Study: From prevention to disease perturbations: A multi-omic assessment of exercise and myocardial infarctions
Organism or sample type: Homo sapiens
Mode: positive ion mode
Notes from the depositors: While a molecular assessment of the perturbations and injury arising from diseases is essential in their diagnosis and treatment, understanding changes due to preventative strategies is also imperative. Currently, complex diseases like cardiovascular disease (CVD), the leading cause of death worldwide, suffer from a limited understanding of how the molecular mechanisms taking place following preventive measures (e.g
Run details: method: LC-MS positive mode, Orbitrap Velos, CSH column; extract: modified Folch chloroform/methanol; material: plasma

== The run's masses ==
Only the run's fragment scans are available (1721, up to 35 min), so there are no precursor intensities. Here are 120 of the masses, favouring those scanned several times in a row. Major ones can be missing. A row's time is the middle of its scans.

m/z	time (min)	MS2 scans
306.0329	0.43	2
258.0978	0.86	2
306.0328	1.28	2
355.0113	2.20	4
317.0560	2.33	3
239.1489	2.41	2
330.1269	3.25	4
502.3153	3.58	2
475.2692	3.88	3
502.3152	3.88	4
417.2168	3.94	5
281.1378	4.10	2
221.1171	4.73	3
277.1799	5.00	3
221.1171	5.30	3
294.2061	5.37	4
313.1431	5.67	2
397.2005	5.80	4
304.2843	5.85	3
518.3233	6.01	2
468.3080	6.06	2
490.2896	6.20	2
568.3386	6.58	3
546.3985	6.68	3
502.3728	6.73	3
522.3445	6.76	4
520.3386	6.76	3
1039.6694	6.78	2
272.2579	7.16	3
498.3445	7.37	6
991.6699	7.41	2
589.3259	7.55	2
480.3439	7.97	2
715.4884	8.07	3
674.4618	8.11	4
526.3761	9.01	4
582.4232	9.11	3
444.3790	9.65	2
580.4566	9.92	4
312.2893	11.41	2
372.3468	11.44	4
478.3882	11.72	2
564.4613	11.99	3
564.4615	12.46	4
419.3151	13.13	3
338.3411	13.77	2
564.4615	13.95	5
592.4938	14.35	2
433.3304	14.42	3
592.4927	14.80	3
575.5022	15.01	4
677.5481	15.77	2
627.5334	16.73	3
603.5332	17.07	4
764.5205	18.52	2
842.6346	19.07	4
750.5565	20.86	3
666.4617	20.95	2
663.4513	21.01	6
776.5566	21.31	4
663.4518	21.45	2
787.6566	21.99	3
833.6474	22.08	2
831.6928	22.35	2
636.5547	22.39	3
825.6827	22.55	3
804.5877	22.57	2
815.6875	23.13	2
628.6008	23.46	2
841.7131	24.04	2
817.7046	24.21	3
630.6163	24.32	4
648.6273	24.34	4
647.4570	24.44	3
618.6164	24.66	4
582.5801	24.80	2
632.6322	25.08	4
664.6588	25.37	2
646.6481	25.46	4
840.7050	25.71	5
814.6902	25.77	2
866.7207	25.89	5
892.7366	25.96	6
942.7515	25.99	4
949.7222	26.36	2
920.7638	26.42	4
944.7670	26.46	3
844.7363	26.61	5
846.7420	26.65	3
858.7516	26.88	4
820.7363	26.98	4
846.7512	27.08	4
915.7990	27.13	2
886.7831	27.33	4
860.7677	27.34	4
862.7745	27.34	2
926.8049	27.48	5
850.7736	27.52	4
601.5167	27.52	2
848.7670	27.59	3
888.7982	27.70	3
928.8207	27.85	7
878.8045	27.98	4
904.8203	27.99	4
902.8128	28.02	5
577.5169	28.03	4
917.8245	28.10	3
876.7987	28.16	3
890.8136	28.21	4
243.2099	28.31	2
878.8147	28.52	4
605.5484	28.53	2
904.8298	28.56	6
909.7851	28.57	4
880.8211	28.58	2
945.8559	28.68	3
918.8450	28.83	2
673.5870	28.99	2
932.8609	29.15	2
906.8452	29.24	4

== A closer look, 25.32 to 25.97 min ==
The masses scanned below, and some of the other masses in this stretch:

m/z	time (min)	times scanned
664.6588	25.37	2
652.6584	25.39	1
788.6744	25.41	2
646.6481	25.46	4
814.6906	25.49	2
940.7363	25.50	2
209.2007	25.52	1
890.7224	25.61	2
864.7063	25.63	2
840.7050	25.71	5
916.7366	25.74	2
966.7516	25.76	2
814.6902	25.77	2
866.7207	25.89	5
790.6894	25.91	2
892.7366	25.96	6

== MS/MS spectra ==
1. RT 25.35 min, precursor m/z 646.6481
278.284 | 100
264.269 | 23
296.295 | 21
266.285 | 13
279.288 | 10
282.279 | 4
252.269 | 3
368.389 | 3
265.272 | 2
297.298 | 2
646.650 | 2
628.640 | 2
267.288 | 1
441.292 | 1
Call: Composition C43H84NO2+; not identified further. Likely class: Sphingolipids.
Annotated peaks:
  264.269: C18H34N+
  266.285: C18H36N+
  278.284: C19H36N+
  282.279: C18H36NO+
  296.295: C19H38NO+
  646.650: C43H84NO2+ precursor

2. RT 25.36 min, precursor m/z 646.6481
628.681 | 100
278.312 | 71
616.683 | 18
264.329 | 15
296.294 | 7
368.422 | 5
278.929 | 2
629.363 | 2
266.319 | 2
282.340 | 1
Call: Composition C43H84NO2+; not identified further. A better scan would help confirm this. Much of the strong signal is not assigned to this ion.

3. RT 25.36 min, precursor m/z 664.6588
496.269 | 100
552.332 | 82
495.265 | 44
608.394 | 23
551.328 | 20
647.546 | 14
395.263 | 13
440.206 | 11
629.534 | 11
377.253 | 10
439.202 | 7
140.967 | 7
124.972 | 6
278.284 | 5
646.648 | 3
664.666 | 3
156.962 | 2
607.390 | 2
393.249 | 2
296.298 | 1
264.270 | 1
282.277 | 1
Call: Ion formula probably C43H86NO3+. Much of the strong signal is not assigned to this ion.

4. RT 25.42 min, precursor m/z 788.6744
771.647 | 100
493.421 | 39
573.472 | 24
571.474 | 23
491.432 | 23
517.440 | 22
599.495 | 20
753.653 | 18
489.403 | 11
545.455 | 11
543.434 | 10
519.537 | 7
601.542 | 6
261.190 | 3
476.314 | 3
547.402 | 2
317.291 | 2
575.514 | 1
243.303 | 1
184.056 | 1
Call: Ion formula probably C49H90NO6+.
Annotated peaks:
  491.432: C28H59O6+
  545.455: C35H61O4+
  571.474: C37H63O4+
  601.542: C36H73O6+
  771.647: C49H87O6+ (NH3 lost)

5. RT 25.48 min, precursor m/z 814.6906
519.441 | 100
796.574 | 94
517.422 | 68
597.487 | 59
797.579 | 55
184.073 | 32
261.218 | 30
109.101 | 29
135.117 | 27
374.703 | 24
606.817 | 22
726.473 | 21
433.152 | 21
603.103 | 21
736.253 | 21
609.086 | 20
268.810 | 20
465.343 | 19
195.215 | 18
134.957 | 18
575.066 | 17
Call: Level 4: C51H92NO6+.
Annotated peaks:
  109.101: C8H13+
  135.117: C10H15+
  465.343: C27H47NO5+•
  519.441: C33H59O4+
  597.487: C39H65O4+

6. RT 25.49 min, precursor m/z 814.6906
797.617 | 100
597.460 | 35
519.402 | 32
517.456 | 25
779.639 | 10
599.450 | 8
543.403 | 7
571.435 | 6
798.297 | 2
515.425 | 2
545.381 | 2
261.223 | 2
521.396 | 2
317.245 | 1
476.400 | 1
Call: Ion formula probably C51H92NO6+. A better scan would help confirm this. Much of the strong signal is not assigned to this ion.

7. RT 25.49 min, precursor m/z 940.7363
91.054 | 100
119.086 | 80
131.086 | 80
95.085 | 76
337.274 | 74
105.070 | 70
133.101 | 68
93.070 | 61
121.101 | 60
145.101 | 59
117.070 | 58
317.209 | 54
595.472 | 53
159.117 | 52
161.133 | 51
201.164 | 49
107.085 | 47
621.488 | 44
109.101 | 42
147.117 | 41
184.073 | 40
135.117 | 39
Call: Level 3: TG 58:12 | C61H94O6 | [M+NH4]+.
Annotated peaks:
  91.054: C7H7+
  93.070: C7H9+
  95.085: C7H11+
  105.070: C8H9+
  107.085: C8H11+
  109.101: C8H13+
  117.070: C9H9+
  119.086: C9H11+
  121.101: C9H13+
  131.086: C10H11+
  133.101: C10H13+
  135.117: C10H15+
  145.101: C11H13+
  147.117: C11H15+
  159.117: C12H15+
  161.133: C12H17+
  201.164: C15H21+
  337.274: C21H37O3+
  595.472: C39H63O4+
  621.488: C41H65O4+

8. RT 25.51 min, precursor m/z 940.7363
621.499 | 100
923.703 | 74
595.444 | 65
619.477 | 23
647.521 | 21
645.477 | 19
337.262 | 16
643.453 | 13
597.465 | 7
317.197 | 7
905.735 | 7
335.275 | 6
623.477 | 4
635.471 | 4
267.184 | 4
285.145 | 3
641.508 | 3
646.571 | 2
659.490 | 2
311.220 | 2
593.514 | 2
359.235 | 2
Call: Ion formula probably C61H98NO6+. Likely class: Glycerolipids.
Annotated peaks:
  317.197: C16H29O6+
  337.262: C20H35NO3+•
  597.465: C42H61O2+
  619.477: C44H61NO+•
  621.499: C37H67NO6+•
  645.477: C42H63NO4+•
  647.521: C40H71O6+

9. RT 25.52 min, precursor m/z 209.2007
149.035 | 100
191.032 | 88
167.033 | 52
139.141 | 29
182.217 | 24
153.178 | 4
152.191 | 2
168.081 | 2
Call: Composition C13H25N2+; not identified further. A better scan would help confirm this. Much of the strong signal is not assigned to this ion.

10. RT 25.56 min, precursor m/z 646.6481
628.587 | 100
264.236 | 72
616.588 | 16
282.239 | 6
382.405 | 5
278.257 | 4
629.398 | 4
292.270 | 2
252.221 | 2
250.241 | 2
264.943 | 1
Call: Likely inorganic or metal-containing ion.

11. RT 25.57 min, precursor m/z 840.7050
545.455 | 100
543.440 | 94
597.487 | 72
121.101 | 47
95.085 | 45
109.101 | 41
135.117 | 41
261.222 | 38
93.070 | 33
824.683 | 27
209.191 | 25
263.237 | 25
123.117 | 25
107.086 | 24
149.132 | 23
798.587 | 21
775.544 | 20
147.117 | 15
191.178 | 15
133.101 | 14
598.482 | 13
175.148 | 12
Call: Lipid: TG 50:6 (C53H90O6, [M+NH4]+). Sum composition; the individual chains are not resolved.
Annotated peaks:
  93.070: C7H9+
  95.085: C7H11+
  107.086: C8H11+
  109.101: C8H13+
  121.101: C9H13+
  123.117: C9H15+
  133.101: C10H13+
  135.117: C10H15+
  147.117: C11H15+
  149.132: C11H17+
  175.148: C13H19+
  209.191: C14H25O+
  261.222: C18H29O+
  263.237: C18H31O+
  543.440: C35H59O4+
  545.455: C35H61O4+
  597.487: C39H65O4+
  598.482: C38H64NO4+

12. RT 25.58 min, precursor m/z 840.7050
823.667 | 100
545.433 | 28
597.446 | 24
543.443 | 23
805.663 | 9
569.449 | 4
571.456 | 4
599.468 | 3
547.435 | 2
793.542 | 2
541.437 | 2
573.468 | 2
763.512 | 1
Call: Ion formula probably C53H94NO6+.

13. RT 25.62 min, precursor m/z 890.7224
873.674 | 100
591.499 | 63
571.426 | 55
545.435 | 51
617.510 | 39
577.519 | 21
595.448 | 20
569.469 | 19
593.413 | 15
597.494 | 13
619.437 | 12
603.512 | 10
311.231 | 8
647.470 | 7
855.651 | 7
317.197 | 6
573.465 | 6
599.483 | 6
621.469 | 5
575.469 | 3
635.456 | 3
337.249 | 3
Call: Ion formula probably C57H96NO6+.

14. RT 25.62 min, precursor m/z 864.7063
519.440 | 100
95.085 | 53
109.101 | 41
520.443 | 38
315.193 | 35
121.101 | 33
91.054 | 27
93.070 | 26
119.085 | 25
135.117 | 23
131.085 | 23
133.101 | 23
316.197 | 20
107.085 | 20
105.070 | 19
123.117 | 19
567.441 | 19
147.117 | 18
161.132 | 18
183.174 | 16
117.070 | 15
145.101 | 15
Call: triacylglycerol; TG 52:8; C55H90O6; [M+NH4]+. Sum composition; the individual chains are not resolved.
Annotated peaks:
  91.054: C7H7+
  93.070: C7H9+
  95.085: C7H11+
  105.070: C8H9+
  107.085: C8H11+
  109.101: C8H13+
  117.070: C9H9+
  119.085: C9H11+
  121.101: C9H13+
  123.117: C9H15+
  131.085: C10H11+
  133.101: C10H13+
  135.117: C10H15+
  145.101: C11H13+
  147.117: C11H15+
  161.132: C12H17+
  183.174: C12H23O+
  519.440: C33H59O4+
  567.441: C37H59O4+

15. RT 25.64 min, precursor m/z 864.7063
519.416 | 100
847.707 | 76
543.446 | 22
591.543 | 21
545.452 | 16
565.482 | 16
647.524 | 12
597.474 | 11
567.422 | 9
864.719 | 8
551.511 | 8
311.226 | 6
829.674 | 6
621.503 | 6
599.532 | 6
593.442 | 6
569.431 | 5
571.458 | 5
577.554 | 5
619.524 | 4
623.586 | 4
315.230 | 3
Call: Ion formula probably C55H94NO6+.

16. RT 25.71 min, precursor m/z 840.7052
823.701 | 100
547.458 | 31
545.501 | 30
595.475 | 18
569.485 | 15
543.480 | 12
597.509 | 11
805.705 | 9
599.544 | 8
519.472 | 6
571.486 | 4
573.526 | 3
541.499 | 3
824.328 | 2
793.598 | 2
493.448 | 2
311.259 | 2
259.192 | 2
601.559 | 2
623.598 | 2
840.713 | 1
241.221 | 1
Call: Ion formula probably C53H94NO6+. Likely class: Glycerolipids.
Annotated peaks:
  547.458: C34H61NO4+•
  597.509: C36H69O6+
  823.701: C53H93NO5+•
  840.713: C53H94NO6+ precursor

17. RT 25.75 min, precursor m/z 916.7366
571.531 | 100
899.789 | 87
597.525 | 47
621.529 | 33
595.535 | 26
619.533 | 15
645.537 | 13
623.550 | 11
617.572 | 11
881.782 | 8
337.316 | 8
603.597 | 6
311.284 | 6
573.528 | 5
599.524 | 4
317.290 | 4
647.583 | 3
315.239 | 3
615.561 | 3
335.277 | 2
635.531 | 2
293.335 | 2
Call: Ion formula probably C59H98NO6+. Likely class: Glycerolipids.
Annotated peaks:
  571.531: C35H71O5+
  597.525: C40H69O3+
  599.524: C36H71O6+
  617.572: C37H77O6+
  619.533: C42H69NO2+•
  621.529: C45H67N+•

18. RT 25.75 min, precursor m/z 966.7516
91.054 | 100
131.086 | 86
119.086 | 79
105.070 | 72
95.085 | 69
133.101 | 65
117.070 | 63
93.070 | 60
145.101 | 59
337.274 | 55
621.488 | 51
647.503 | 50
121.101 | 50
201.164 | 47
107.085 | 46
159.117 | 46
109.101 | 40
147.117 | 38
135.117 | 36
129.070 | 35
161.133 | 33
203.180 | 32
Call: triacylglycerol; TG 60:13; C63H96O6; [M+NH4]+.
Annotated peaks:
  91.054: C7H7+
  93.070: C7H9+
  95.085: C7H11+
  105.070: C8H9+
  107.085: C8H11+
  109.101: C8H13+
  117.070: C9H9+
  119.086: C9H11+
  121.101: C9H13+
  129.070: C10H9+
  131.086: C10H11+
  133.101: C10H13+
  135.117: C10H15+
  145.101: C11H13+
  147.117: C11H15+
  159.117: C12H15+
  161.133: C12H17+
  201.164: C15H21+
  203.180: C15H23+
  337.274: C21H37O3+
  621.488: C41H65O4+
  647.503: C43H67O4+

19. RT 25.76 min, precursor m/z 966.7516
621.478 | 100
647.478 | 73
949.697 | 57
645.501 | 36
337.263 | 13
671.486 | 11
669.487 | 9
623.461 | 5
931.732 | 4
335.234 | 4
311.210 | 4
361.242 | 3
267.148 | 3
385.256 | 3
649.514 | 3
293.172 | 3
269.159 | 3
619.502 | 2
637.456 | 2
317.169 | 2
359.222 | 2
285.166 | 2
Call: Composition C63H100NO6+; not identified further. A better scan would help confirm this.

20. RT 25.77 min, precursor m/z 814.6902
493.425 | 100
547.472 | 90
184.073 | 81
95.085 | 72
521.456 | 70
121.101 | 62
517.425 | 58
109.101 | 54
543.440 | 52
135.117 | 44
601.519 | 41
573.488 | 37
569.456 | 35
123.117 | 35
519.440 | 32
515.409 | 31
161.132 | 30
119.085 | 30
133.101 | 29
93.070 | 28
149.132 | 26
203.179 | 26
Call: triacylglycerol; TG 48:5; C51H88O6; [M+NH4]+.
Annotated peaks:
  93.070: C7H9+
  95.085: C7H11+
  109.101: C8H13+
  119.085: C9H11+
  121.101: C9H13+
  123.117: C9H15+
  133.101: C10H13+
  135.117: C10H15+
  149.132: C11H17+
  161.132: C12H17+
  203.179: C15H23+
  493.425: C31H57O4+
  515.409: C33H55O4+
  517.425: C33H57O4+
  519.440: C33H59O4+
  521.456: C33H61O4+
  543.440: C35H59O4+
  547.472: C35H63O4+
  569.456: C37H61O4+
  573.488: C37H65O4+
  601.519: C39H69O4+

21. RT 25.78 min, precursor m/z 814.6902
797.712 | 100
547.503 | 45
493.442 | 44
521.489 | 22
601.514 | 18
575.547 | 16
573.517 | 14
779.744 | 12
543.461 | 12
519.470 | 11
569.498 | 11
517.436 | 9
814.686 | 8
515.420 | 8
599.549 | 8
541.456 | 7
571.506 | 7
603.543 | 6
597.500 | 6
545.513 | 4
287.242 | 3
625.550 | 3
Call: Ion formula probably C51H92NO6+. Much of the strong signal is not assigned to this ion.

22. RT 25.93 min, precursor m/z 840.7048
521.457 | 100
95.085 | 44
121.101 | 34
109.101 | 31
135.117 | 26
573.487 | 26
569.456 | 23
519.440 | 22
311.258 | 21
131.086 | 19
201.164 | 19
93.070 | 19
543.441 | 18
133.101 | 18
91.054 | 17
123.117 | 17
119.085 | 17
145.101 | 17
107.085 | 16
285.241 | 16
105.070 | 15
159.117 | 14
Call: Lipid: TG 50:6 (C53H90O6, [M+NH4]+).
Annotated peaks:
  91.054: C7H7+
  93.070: C7H9+
  95.085: C7H11+
  105.070: C8H9+
  107.085: C8H11+
  109.101: C8H13+
  119.085: C9H11+
  121.101: C9H13+
  123.117: C9H15+
  131.086: C10H11+
  133.101: C10H13+
  135.117: C10H15+
  145.101: C11H13+
  159.117: C12H15+
  201.164: C15H21+
  285.241: C17H33O3+
  311.258: C19H35O3+
  519.440: C33H59O4+
  521.457: C33H61O4+
  543.441: C35H59O4+
  569.456: C37H61O4+
  573.487: C37H65O4+

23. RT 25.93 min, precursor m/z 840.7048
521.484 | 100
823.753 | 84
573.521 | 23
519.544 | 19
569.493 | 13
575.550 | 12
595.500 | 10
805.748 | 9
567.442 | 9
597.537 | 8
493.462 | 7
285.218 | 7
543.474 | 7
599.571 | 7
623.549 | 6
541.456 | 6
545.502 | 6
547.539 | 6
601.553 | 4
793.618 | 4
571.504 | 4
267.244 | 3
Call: Ion formula probably C53H94NO6+.

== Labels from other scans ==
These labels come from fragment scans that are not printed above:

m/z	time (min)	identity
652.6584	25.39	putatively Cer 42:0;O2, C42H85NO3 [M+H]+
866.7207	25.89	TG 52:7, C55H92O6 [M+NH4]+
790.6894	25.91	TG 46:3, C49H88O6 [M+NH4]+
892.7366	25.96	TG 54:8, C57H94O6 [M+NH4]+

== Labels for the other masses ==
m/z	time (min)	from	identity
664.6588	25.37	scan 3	tentatively C43H86NO3+ (the spectrum may be mixed)
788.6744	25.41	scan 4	tentatively C49H90NO6+
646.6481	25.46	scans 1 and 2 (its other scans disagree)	C43H84NO2+
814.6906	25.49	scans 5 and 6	C51H92NO6+
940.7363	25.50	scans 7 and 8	TG 58:12, C61H94O6 [M+NH4]+
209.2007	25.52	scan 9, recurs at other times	probably C13H25N2+ (the spectrum may be mixed) (perhaps background, or a peak's tail)
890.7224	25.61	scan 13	tentatively C57H96NO6+
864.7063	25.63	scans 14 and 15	TG 52:8, C55H90O6 [M+NH4]+
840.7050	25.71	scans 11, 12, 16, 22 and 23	TG 50:6, C53H90O6 [M+NH4]+
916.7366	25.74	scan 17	tentatively C59H98NO6+
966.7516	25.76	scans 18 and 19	TG 60:13, C63H96O6 [M+NH4]+
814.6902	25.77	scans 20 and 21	TG 48:5, C51H88O6 [M+NH4]+